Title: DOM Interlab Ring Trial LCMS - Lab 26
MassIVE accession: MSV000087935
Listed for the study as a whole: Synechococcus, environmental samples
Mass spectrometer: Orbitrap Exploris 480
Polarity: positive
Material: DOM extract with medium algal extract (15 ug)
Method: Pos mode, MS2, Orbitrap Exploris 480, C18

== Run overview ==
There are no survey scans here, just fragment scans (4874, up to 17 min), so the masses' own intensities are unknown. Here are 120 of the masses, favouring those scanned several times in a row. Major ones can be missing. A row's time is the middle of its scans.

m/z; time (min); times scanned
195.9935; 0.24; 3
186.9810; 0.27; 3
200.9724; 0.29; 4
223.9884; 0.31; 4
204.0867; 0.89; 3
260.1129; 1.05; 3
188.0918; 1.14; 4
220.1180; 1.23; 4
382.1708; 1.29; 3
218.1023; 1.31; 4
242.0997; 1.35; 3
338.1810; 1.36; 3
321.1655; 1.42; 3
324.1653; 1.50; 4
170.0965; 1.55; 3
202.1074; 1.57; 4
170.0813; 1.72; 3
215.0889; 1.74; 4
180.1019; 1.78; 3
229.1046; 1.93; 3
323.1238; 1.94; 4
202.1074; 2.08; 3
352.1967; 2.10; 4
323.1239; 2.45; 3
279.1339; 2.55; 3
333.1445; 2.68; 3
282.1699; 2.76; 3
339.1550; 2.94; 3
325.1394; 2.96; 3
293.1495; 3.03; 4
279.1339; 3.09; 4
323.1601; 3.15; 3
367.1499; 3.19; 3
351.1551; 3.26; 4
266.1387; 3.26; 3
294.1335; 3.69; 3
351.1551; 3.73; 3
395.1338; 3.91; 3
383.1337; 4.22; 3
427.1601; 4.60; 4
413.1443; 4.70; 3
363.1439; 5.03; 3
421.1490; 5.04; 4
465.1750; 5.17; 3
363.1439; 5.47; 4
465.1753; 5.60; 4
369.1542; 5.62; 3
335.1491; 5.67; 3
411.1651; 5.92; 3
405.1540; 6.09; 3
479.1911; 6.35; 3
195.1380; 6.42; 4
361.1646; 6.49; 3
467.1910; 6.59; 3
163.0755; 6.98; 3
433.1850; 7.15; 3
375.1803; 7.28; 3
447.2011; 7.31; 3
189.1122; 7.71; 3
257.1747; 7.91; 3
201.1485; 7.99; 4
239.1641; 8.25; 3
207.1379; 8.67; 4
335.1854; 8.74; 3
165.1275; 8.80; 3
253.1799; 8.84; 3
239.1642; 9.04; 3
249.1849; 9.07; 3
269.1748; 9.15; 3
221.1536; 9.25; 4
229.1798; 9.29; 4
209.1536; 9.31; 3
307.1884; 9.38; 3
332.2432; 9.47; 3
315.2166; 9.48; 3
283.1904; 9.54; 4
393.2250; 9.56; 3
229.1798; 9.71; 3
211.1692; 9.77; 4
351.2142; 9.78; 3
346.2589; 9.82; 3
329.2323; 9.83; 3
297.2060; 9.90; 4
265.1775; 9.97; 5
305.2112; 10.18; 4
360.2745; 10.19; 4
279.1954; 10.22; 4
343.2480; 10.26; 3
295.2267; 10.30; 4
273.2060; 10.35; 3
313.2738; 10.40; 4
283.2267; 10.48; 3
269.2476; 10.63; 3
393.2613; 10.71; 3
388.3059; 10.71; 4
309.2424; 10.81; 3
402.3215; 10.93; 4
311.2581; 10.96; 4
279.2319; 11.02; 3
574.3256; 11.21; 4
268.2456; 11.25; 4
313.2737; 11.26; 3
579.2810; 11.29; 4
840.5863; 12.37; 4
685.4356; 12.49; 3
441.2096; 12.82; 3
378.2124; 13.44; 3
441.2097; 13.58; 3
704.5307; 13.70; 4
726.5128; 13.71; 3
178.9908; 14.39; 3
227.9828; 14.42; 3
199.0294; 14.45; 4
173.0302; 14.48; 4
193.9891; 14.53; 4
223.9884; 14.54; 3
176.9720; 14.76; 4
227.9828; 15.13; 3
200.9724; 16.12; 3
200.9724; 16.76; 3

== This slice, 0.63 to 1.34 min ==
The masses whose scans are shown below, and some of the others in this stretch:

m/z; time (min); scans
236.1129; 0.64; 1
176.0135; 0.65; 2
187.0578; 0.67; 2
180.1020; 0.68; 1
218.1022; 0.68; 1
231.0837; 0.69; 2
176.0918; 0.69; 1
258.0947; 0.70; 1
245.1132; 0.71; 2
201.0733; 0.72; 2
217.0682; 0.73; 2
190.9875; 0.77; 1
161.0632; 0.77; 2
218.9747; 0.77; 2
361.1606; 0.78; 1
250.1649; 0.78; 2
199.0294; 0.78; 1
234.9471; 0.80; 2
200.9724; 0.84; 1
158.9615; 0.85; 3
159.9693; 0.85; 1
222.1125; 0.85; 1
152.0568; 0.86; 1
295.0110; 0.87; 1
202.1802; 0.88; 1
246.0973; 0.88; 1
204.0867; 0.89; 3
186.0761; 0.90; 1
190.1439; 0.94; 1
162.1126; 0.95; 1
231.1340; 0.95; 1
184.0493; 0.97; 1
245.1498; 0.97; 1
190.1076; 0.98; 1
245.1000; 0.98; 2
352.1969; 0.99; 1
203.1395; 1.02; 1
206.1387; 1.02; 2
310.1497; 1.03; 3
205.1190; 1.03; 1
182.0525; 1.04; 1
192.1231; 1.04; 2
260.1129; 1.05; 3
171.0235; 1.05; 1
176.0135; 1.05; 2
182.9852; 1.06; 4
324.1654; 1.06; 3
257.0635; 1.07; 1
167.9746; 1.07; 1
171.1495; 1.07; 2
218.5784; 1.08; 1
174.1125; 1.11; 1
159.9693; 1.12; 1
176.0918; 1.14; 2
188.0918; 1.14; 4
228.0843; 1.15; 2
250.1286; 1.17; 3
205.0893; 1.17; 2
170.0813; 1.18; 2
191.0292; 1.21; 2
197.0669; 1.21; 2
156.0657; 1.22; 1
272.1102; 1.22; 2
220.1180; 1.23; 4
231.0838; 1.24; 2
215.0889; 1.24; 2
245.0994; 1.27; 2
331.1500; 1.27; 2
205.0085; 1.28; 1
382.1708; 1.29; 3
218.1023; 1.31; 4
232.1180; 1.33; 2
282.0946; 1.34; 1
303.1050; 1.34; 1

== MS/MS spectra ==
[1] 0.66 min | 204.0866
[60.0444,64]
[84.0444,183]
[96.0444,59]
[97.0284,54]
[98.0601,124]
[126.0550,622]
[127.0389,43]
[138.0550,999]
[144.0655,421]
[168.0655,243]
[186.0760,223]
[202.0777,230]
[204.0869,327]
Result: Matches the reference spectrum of N-acetylglucosamine. Formula C8H15NO6, ion [M+H-H2O]+, structure CC(O)=NC1C(O)OC(CO)C(O)C1O. The spectrum does not separate it from N-Acetyl-D-Mannosamine (CC(=O)NC(C=O)C(O)C(O)C(O)CO).
Annotated peaks:
- 60.0444 C2H6NO+ (loss of C6H8O4)
- 84.0444 C4H6NO+ (loss of C4H8O4)
- 96.0444 C5H6NO+ (loss of C3H8O4)
- 97.0284 C5H5O2+ (loss of C3H9NO3)
- 98.0601 C5H8NO+ (loss of C3H6O4)
- 126.0550 C6H8NO2+ (loss of C2H6O3)
- 127.0389 C6H7O3+ (loss of C2H7NO2)
- 138.0550 C7H8NO2+
- 144.0655 C6H10NO3+ (loss of C2H4O2)
- 168.0655 C8H10NO3+ (loss of 2 H2O)
- 186.0760 C8H12NO4+ (loss of H2O)
- 204.0869 C8H14NO5+ (precursor)

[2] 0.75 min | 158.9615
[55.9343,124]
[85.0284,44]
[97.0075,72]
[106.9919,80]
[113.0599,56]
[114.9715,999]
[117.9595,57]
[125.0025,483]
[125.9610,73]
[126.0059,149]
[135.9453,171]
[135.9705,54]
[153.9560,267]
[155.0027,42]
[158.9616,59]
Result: Likely salt cluster ion. Confidence 0.80.

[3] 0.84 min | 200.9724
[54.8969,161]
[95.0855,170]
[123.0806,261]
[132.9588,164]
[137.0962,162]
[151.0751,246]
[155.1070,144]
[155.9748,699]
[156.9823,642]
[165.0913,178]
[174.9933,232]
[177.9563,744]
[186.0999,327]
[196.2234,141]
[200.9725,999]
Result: Probably not a sample metabolite as such: iron adduct ion, FeC5H7NO4+. Confidence 0.69.

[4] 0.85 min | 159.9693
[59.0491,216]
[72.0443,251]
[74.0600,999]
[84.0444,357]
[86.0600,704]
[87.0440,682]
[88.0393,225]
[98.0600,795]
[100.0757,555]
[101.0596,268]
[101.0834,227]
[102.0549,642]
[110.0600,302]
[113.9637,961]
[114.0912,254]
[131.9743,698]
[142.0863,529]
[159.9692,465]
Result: Likely inorganic or metal-containing ion. This scan alone may not settle the call. Confidence 0.78.

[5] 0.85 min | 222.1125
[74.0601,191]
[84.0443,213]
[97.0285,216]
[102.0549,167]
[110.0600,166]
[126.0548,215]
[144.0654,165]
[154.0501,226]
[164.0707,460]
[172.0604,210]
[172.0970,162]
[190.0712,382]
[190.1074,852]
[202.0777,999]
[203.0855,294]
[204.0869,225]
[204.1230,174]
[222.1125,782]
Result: Tentative composition C12H16NO3+. Confidence 0.51.
Annotated peaks:
- 74.0601 C3H8NO+ (loss of C9H8O2)
- 84.0443 C4H6NO+ (loss of C8H10O2)
- 97.0285 C5H5O2+ (loss of C7H11NO)
- 102.0549 C4H8NO2+ (loss of C8H8O)
- 110.0600 C6H8NO+ (loss of C6H8O2)
- 126.0548 C6H8NO2+ (loss of C6H8O)
- 144.0654 C6H10NO3+ (loss of C6H6)
- 154.0501 C7H8NO3+ (loss of C5H8)
- 164.0707 C9H10NO2+ (loss of C3H6O)
- 172.0970 C8H14NO3+ (loss of C4H2)
- 222.1125 C12H16NO3+ (precursor)

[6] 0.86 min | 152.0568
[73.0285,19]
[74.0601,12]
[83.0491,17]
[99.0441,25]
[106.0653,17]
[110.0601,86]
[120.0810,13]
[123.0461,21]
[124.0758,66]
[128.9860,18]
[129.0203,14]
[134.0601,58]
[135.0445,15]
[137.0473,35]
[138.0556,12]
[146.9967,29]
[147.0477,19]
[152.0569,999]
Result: Tentative composition C5H6N5O+. The call may need more than this one scan.

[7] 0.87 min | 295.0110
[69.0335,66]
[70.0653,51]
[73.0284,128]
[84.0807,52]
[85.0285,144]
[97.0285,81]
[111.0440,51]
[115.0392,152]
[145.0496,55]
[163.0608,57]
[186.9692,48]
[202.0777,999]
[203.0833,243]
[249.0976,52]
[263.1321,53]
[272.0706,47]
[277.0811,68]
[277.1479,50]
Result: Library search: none. No formula scored well. Small ions: 145.0496 C6H9O4+, 115.0392 C5H7O3+, 111.0440 C6H7O2+, 97.0285 C5H5O2+, 85.0285 C4H5O2+, 84.0807 C5H10N+, 73.0284 C3H5O2+, 70.0653 C4H8N+, 69.0335 C4H5O+.

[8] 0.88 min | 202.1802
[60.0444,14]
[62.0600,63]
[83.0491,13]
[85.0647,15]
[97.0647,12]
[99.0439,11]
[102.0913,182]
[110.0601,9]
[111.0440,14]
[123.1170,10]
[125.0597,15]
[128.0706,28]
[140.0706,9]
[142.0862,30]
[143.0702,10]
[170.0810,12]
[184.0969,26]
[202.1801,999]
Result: Tentative composition C11H24NO2+. The call may need more than this one scan. Confidence 0.84.
Annotated peaks:
- 60.0444 C2H6NO+ (loss of C9H18O)
- 62.0600 C2H8NO+ (loss of C9H16O)
- 83.0491 C5H7O+
- 85.0647 C5H9O+ (loss of C6H15NO)
- 97.0647 C6H9O+
- 99.0439 C5H7O2+
- 102.0913 C5H12NO+ (loss of C6H12O)
- 123.1170 C9H15+
- 202.1801 C11H24NO2+ (precursor)
Ranked candidates for C11H23NO2 [M+H]+:
- 4-Hydroxy-1-(2-hydroxyethyl)-2,2,6,6-tetramethylpiperidine, CC1(C)CC(O)CC(C)(C)N1CCO, p=0.20
- not listed, p=0.80

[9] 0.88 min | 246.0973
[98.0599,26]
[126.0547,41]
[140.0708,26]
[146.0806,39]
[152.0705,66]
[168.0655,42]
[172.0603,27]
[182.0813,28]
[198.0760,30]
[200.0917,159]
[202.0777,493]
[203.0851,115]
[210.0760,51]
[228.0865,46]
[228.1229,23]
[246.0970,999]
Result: Tentative composition C10H16NO6+.

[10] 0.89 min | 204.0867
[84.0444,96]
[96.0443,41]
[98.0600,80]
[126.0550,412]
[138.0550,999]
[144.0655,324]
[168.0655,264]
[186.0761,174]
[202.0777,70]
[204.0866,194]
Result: Composition C8H14NO5+; not identified further. May be an in-source fragment. Confidence 1.00.
Annotated peaks:
- 84.0444 C4H6NO+ (loss of C4H8O4)
- 96.0443 C5H6NO+ (loss of C3H8O4)
- 98.0600 C5H8NO+ (loss of C3H6O4)
- 126.0550 C6H8NO2+ (loss of C2H6O3)
- 138.0550 C7H8NO2+
- 144.0655 C6H10NO3+ (loss of C2H4O2)
- 168.0655 C8H10NO3+ (loss of 2 H2O)
- 186.0761 C8H12NO4+ (loss of H2O)
- 204.0866 C8H14NO5+ (precursor)

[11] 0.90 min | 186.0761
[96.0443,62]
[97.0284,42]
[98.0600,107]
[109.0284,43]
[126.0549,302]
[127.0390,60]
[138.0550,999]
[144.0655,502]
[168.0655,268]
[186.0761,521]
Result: This mass peaks at the same time as that of scan 1, and together they fit one molecule, C8H15NO6, as [M+H-H2O]+ there and [M+H-2H2O]+ here. So this ion is probably C8H12NO4+.
Annotated peaks:
- 96.0443 C5H6NO+ (loss of C3H6O3)
- 97.0284 C5H5O2+ (loss of C3H7NO2)
- 98.0600 C5H8NO+ (loss of C3H4O3)
- 109.0284 C6H5O2+ (loss of C2H7NO2)
- 126.0549 C6H8NO2+ (loss of C2H4O2)
- 127.0390 C6H7O3+ (loss of C2H5NO)
- 138.0550 C7H8NO2+ (loss of CH4O2)
- 144.0655 C6H10NO3+ (loss of C2H2O)
- 168.0655 C8H10NO3+ (loss of H2O)
- 186.0761 C8H12NO4+ (precursor)

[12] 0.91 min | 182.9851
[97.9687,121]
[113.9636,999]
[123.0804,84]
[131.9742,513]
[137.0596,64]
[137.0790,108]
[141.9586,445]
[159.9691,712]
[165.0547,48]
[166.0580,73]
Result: Likely inorganic or metal-containing ion. This scan alone may not settle the call. Confidence 0.78.

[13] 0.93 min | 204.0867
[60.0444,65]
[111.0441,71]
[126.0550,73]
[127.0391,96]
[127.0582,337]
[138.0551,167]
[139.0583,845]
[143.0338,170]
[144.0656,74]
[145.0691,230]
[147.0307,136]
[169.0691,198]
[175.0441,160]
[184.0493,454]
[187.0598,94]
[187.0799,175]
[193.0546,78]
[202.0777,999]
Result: Composition C8H14NO5+; not identified further. This scan alone may not settle the call. Some main peaks are unassigned, so the spectrum may be mixed.

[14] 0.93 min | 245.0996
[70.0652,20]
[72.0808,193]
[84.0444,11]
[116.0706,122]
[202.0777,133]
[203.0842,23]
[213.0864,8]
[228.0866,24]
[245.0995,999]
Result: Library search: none. No formula scored well. Small ions: 116.0706 C5H10NO2+, 84.0444 C4H6NO+, 72.0808 C4H10N+, 70.0652 C4H8N+.

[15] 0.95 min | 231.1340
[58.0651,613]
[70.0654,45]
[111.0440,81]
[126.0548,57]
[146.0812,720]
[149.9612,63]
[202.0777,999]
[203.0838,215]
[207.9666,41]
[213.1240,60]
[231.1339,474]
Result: Tentative composition C10H19N2O4+. Another ion of the same compound would help confirm this. Confidence 0.86.
Annotated peaks:
- 58.0651 C3H8N+ (loss of C7H11NO4)
- 70.0654 C4H8N+ (loss of C6H11NO4)
- 111.0440 C6H7O2+ (loss of C4H12N2O2)
- 126.0548 C6H8NO2+ (loss of C4H11NO2)
- 146.0812 C6H12NO3+ (loss of C4H7NO)
- 213.1240 C10H17N2O3+ (loss of H2O)
- 231.1339 C10H19N2O4+ (precursor)

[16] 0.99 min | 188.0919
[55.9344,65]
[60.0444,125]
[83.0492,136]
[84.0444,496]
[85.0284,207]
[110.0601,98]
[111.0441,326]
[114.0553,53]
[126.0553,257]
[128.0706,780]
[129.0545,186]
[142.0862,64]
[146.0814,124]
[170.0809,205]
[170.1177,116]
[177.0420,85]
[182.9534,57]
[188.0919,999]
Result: Composition C8H14NO4+; not identified further. Confidence 1.00.
Annotated peaks:
- 60.0444 C2H6NO+ (loss of C6H8O3)
- 83.0492 C5H7O+ (loss of C3H7NO3)
- 84.0444 C4H6NO+ (loss of C4H8O3)
- 85.0284 C4H5O2+ (loss of C4H9NO2)
- 110.0601 C6H8NO+ (loss of C2H6O3)
- 111.0441 C6H7O2+ (loss of C2H7NO2)
- 114.0553 C5H8NO2+ (loss of C3H6O2)
- 126.0553 C6H8NO2+ (loss of C2H6O2)
- 128.0706 C6H10NO2+ (loss of C2H4O2)
- 129.0545 C6H9O3+ (loss of C2H5NO)
- 142.0862 C7H12NO2+ (loss of CH2O2)
- 146.0814 C6H12NO3+ (loss of C2H2O)
- 170.0809 C8H12NO3+ (loss of H2O)
- 188.0919 C8H14NO4+ (precursor)

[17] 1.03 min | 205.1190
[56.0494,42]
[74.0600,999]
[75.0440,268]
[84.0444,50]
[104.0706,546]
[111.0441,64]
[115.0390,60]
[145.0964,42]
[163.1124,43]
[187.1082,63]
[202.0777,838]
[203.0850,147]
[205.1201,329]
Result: Likely formula C8H16N2O4 ([M+H]+, ion C8H17N2O4+). Confidence 0.99.
Annotated peaks:
- 56.0494 C3H6N+ (loss of C5H11NO4)
- 74.0600 C3H8NO+ (loss of C5H9NO3)
- 75.0440 C3H7O2+ (loss of C5H10N2O2)
- 84.0444 C4H6NO+ (loss of C4H11NO3)
- 104.0706 C4H10NO2+ (loss of C4H7NO2)
- 111.0441 C6H7O2+
- 115.0390 C5H7O3+ (loss of C3H10N2O)
- 145.0964 C6H13N2O2+ (loss of C2H4O2)
- 187.1082 C8H15N2O3+ (loss of H2O)
- 205.1201 C8H17N2O4+ (precursor)
Ranked candidates for C8H16N2O4 [M+H]+:
- COC(=O)C(C)NC(=O)C(N)C(C)O (in silico), p=0.14
- not listed, p=0.86

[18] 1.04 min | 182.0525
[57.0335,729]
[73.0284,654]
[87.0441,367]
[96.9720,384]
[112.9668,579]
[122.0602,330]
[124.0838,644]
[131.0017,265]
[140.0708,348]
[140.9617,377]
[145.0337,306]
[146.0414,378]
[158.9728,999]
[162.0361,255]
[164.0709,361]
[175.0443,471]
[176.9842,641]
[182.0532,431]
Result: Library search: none. No formula scored well. Small ions: 122.0602 C7H8NO+, 87.0441 C4H7O2+, 73.0284 C3H5O2+, 57.0335 C3H5O+.

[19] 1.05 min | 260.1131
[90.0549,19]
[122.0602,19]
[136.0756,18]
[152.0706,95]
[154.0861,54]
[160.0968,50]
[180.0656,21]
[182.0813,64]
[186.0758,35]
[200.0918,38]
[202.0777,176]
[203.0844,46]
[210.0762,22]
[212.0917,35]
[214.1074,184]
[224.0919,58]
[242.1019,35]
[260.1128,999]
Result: Likely formula C11H17NO6 ([M+H]+, ion C11H18NO6+). Confidence 0.94.
Annotated peaks:
- 90.0549 C3H8NO2+ (loss of C8H10O4)
- 122.0602 C7H8NO+ (loss of C4H10O5)
- 136.0756 C8H10NO+ (loss of C3H8O5)
- 152.0706 C8H10NO2+ (loss of C3H8O4)
- 154.0861 C8H12NO2+ (loss of C3H6O4)
- 160.0968 C7H14NO3+ (loss of C4H4O3)
- 180.0656 C9H10NO3+
- 182.0813 C9H12NO3+ (loss of C2H6O3)
- 186.0758 C8H12NO4+ (loss of C3H6O2)
- 200.0918 C9H14NO4+ (loss of C2H4O2)
- 210.0762 C10H12NO4+
- 212.0917 C10H14NO4+ (loss of CH4O2)
- 214.1074 C10H16NO4+ (loss of CH2O2)
- 224.0919 C11H14NO4+ (loss of 2 H2O)
- 242.1019 C11H16NO5+ (loss of H2O)
- 260.1128 C11H18NO6+ (precursor)

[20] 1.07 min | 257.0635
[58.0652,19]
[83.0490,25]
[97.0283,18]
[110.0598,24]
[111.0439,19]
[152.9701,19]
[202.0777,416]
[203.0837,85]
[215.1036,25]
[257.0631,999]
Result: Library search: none. No formula scored well. Small ions: 110.0598 C6H8NO+, 83.0490 C5H7O+.

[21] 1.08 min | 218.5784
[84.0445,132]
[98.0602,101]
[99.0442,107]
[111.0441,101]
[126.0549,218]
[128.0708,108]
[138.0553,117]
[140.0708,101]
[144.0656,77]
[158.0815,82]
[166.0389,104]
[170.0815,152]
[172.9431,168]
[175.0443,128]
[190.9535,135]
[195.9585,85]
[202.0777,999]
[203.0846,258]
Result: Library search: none. No formula scored well.

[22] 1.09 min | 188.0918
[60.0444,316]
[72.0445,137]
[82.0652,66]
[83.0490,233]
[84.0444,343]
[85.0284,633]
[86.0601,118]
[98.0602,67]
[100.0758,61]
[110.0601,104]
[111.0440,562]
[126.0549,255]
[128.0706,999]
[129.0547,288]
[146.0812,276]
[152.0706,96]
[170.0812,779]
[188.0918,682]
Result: Composition C8H14NO4+; not identified further. May be an in-source fragment. Confidence 1.00.
Annotated peaks:
- 60.0444 C2H6NO+ (loss of C6H8O3)
- 72.0445 C3H6NO+ (loss of C5H8O3)
- 82.0652 C5H8N+ (loss of C3H6O4)
- 83.0490 C5H7O+ (loss of C3H7NO3)
- 84.0444 C4H6NO+ (loss of C4H8O3)
- 85.0284 C4H5O2+ (loss of C4H9NO2)
- 86.0601 C4H8NO+ (loss of C4H6O3)
- 98.0602 C5H8NO+ (loss of C3H6O3)
- 100.0758 C5H10NO+ (loss of C3H4O3)
- 110.0601 C6H8NO+ (loss of C2H6O3)
- 111.0440 C6H7O2+ (loss of C2H7NO2)
- 126.0549 C6H8NO2+ (loss of C2H6O2)
- 128.0706 C6H10NO2+ (loss of C2H4O2)
- 129.0547 C6H9O3+ (loss of C2H5NO)
- 146.0812 C6H12NO3+ (loss of C2H2O)
- 152.0706 C8H10NO2+ (loss of 2 H2O)
- 170.0812 C8H12NO3+ (loss of H2O)
- 188.0918 C8H14NO4+ (precursor)

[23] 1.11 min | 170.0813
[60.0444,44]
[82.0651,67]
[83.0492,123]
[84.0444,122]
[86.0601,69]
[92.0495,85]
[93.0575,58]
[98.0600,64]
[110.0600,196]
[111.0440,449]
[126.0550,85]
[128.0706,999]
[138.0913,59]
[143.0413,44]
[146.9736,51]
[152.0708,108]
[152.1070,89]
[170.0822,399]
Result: Level 3: related to the [M+H]+ ion of 2-Acetamidophenol, CC(=O)Nc1ccccc1O, with +H2O (+18.0106 Da). That gives C8H12NO3+. The scaffold is a hypothesis.
Annotated peaks:
- 82.0651 C5H8N+ (loss of C3H4O3)
- 83.0492 C5H7O+ (loss of C3H5NO2)
- 92.0495 C6H6N+ (loss of C2H6O3)
- 98.0600 C5H8NO+ (loss of C3H4O2)
- 110.0600 C6H8NO+ (loss of C2H4O2)
- 111.0440 C6H7O2+ (loss of C2H5NO)
- 128.0706 C6H10NO2+ (loss of C2H2O)
- 152.0708 C8H10NO2+ (loss of H2O)
- 170.0822 C8H12NO3+ (precursor)

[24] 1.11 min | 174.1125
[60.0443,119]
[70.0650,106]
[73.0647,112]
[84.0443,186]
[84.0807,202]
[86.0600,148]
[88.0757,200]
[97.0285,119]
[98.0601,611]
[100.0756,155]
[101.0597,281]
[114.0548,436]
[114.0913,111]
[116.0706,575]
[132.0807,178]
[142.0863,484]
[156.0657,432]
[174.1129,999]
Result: Composition C8H16NO3+; not identified further. Confidence 1.00.
Annotated peaks:
- 60.0443 C2H6NO+ (loss of C6H10O2)
- 70.0650 C4H8N+ (loss of C4H8O3)
- 73.0647 C4H9O+ (loss of C4H7NO2)
- 84.0443 C4H6NO+ (loss of C4H10O2)
- 84.0807 C5H10N+ (loss of C3H6O3)
- 86.0600 C4H8NO+ (loss of C4H8O2)
- 88.0757 C4H10NO+ (loss of C4H6O2)
- 97.0285 C5H5O2+
- 98.0601 C5H8NO+ (loss of C3H8O2)
- 100.0756 C5H10NO+ (loss of C3H6O2)
- 101.0597 C5H9O2+ (loss of C3H7NO)
- 114.0548 C5H8NO2+ (loss of C3H8O)
- 114.0913 C6H12NO+ (loss of C2H4O2)
- 116.0706 C5H10NO2+ (loss of C3H6O)
- 142.0863 C7H12NO2+ (loss of CH4O)
- 174.1129 C8H16NO3+ (precursor)

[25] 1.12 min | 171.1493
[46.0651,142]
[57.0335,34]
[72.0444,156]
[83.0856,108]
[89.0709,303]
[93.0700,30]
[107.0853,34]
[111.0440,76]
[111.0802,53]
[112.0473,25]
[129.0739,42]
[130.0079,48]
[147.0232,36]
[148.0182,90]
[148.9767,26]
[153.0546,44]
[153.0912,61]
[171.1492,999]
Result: Likely formula C9H18N2O ([M+H]+, ion C9H19N2O+). Confidence 0.95.
Annotated peaks:
- 46.0651 C2H8N+ (loss of C7H11NO)
- 57.0335 C3H5O+ (loss of C6H14N2)
- 72.0444 C3H6NO+ (loss of C6H13N)
- 83.0856 C6H11+ (loss of C3H8N2O)
- 89.0709 C3H9N2O+ (loss of C6H10)
- 93.0700 C7H9+
- 107.0853 C8H11+
- 111.0802 C7H11O+ (loss of C2H8N2)
- 171.1492 C9H19N2O+ (precursor)
Ranked candidates for C9H18N2O [M+H]+:
- 3-Cyclohexyl-1,1-dimethylurea, CN(C)C(=O)NC1CCCCC1, p=0.43
- not listed, p=0.57

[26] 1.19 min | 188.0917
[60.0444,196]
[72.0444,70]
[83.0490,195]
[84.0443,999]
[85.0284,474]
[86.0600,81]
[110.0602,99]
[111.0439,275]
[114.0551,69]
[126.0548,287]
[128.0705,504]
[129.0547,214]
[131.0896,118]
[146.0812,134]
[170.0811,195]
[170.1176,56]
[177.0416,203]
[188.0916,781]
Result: Composition C8H14NO4+; not identified further. May be an in-source fragment. Confidence 1.00.
Annotated peaks:
- 60.0444 C2H6NO+ (loss of C6H8O3)
- 72.0444 C3H6NO+ (loss of C5H8O3)
- 83.0490 C5H7O+ (loss of C3H7NO3)
- 84.0443 C4H6NO+ (loss of C4H8O3)
- 85.0284 C4H5O2+ (loss of C4H9NO2)
- 86.0600 C4H8NO+ (loss of C4H6O3)
- 110.0602 C6H8NO+ (loss of C2H6O3)
- 111.0439 C6H7O2+ (loss of C2H7NO2)
- 114.0551 C5H8NO2+ (loss of C3H6O2)
- 126.0548 C6H8NO2+ (loss of C2H6O2)
- 128.0705 C6H10NO2+ (loss of C2H4O2)
- 129.0547 C6H9O3+ (loss of C2H5NO)
- 146.0812 C6H12NO3+ (loss of C2H2O)
- 170.0811 C8H12NO3+ (loss of H2O)
- 188.0916 C8H14NO4+ (precursor)

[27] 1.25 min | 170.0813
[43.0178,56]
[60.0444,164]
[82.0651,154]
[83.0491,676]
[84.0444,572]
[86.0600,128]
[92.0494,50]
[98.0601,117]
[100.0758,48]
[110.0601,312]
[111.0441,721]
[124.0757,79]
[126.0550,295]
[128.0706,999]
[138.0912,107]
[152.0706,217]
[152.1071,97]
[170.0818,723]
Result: Composition C8H12NO3+; not identified further. May be an in-source fragment. Confidence 1.00.
Annotated peaks:
- 43.0178 C2H3O+ (loss of C6H9NO2)
- 60.0444 C2H6NO+ (loss of C6H6O2)
- 82.0651 C5H8N+ (loss of C3H4O3)
- 83.0491 C5H7O+ (loss of C3H5NO2)
- 84.0444 C4H6NO+ (loss of C4H6O2)
- 86.0600 C4H8NO+ (loss of C4H4O2)
- 92.0494 C6H6N+ (loss of C2H6O3)
- 98.0601 C5H8NO+ (loss of C3H4O2)
- 100.0758 C5H10NO+ (loss of C3H2O2)
- 110.0601 C6H8NO+ (loss of C2H4O2)
- 111.0441 C6H7O2+ (loss of C2H5NO)
- 124.0757 C7H10NO+ (loss of CH2O2)
- 126.0550 C6H8NO2+ (loss of C2H4O)
- 128.0706 C6H10NO2+ (loss of C2H2O)
- 152.0706 C8H10NO2+ (loss of H2O)
- 170.0818 C8H12NO3+ (precursor)

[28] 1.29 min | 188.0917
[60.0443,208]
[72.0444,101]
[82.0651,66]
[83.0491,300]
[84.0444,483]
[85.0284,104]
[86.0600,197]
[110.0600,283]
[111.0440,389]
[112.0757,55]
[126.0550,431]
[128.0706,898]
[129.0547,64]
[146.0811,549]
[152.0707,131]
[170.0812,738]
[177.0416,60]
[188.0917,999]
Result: Composition C8H14NO4+; not identified further. May be an in-source fragment. Confidence 1.00.
Annotated peaks:
- 60.0443 C2H6NO+ (loss of C6H8O3)
- 72.0444 C3H6NO+ (loss of C5H8O3)
- 82.0651 C5H8N+ (loss of C3H6O4)
- 83.0491 C5H7O+ (loss of C3H7NO3)
- 84.0444 C4H6NO+ (loss of C4H8O3)
- 85.0284 C4H5O2+ (loss of C4H9NO2)
- 86.0600 C4H8NO+ (loss of C4H6O3)
- 110.0600 C6H8NO+ (loss of C2H6O3)
- 111.0440 C6H7O2+ (loss of C2H7NO2)
- 112.0757 C6H10NO+ (loss of C2H4O3)
- 126.0550 C6H8NO2+ (loss of C2H6O2)
- 128.0706 C6H10NO2+ (loss of C2H4O2)
- 129.0547 C6H9O3+ (loss of C2H5NO)
- 146.0811 C6H12NO3+ (loss of C2H2O)
- 152.0707 C8H10NO2+ (loss of 2 H2O)
- 170.0812 C8H12NO3+ (loss of H2O)
- 188.0917 C8H14NO4+ (precursor)

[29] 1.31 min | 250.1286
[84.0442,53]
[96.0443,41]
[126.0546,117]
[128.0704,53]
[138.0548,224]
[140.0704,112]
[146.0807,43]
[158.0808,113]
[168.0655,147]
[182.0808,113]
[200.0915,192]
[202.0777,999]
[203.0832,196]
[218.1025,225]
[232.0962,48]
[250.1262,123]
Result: Likely formula C10H19NO6 ([M+H]+, ion C10H20NO6+). Confidence 0.94.
Annotated peaks:
- 84.0442 C4H6NO+ (loss of C6H14O5)
- 96.0443 C5H6NO+
- 126.0546 C6H8NO2+
- 128.0704 C6H10NO2+ (loss of C4H10O4)
- 138.0548 C7H8NO2+
- 140.0704 C7H10NO2+
- 146.0807 C6H12NO3+ (loss of C4H8O3)
- 158.0808 C7H12NO3+ (loss of C3H8O3)
- 168.0655 C8H10NO3+
- 182.0808 C9H12NO3+
- 200.0915 C9H14NO4+
- 218.1025 C9H16NO5+ (loss of CH4O)
- 250.1262 C10H20NO6+ (precursor)
Ranked candidates for C10H19NO6 [M+H]+:
- COC1OC(CO)C(O)C(OC)C1NC(C)=O, p=0.20
- COCC1OC(OC)C(NC(C)=O)C(O)C1O, p=0.09
- COC1OC(CO)C(OC)C(O)C1NC(C)=O, p=0.06
- not listed, p=0.65

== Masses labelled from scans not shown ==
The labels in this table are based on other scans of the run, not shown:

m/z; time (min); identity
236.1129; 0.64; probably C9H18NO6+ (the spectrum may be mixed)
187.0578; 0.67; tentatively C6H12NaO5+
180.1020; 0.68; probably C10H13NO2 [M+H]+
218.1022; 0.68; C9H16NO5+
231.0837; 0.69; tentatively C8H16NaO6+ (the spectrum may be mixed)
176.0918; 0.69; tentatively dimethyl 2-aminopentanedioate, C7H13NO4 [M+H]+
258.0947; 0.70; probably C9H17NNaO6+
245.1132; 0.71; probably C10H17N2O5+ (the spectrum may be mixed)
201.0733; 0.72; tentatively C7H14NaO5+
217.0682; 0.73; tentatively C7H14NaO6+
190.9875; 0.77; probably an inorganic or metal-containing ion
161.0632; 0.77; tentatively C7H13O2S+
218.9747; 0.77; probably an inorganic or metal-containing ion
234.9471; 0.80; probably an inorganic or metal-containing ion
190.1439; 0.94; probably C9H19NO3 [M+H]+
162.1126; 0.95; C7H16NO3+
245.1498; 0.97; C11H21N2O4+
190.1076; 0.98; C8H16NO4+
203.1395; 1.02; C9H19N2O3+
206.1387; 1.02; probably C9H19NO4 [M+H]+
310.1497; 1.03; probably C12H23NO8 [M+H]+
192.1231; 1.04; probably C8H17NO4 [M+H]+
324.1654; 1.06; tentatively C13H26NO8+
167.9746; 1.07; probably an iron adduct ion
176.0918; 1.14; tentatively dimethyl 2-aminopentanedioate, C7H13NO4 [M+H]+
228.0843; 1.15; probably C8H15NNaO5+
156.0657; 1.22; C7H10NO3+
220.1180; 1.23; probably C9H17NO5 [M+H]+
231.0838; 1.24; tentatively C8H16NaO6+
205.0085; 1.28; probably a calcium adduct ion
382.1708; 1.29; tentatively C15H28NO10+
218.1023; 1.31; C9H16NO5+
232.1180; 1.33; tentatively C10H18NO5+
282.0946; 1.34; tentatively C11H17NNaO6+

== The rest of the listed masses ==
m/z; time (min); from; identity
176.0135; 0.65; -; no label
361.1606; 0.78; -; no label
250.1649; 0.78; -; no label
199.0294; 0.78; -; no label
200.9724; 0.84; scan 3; probably an iron adduct ion
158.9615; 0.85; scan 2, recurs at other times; probably a salt cluster ion (perhaps background, or a peak's tail)
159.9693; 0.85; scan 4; probably an inorganic or metal-containing ion
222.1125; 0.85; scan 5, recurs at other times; tentatively C12H16NO3+ (perhaps background, or a peak's tail)
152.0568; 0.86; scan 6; tentatively C5H6N5O+
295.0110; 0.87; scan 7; no label
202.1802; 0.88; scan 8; tentatively C11H24NO2+
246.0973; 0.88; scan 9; tentatively C10H16NO6+
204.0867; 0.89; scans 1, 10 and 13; putatively N-acetylglucosamine or an isomer, C8H15NO6 [M+H-H2O]+
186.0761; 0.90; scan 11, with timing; probably [M+H-2H2O]+ of the molecule that gives 204.0867 (putatively N-acetylglucosamine or an isomer)
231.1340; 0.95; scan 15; tentatively C10H19N2O4+
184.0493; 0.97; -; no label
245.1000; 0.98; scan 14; no label
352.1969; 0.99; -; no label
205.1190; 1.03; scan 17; probably C8H16N2O4 [M+H]+
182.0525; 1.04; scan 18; no label
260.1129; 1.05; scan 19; probably C11H17NO6 [M+H]+
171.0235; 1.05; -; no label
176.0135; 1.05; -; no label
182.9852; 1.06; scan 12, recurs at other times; probably an inorganic or metal-containing ion (perhaps background, or a peak's tail)
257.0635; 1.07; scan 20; no label
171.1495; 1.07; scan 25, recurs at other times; probably C9H18N2O [M+H]+ (perhaps background, or a peak's tail)
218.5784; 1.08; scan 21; no label
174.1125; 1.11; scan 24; C8H16NO3+
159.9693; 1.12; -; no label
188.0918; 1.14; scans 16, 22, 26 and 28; C8H14NO4+
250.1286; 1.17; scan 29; probably C10H19NO6 [M+H]+
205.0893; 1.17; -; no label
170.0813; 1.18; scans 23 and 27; C8H12NO3+
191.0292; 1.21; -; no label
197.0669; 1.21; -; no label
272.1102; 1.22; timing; probably [M+Na]+ of the molecule that gives 250.1286 (C10H19NO6)
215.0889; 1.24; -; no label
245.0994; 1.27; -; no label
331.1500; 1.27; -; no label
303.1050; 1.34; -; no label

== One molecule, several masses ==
- At 0.89 min, 2 masses probably come from one molecule, putatively N-acetylglucosamine or an isomer (C8H15NO6): 204.0867 [M+H-H2O]+ and 186.0761 [M+H-2H2O]+.
- At 1.17 min, 2 masses probably come from one molecule, C10H19NO6: 250.1286 [M+H]+ and 272.1102 [M+Na]+.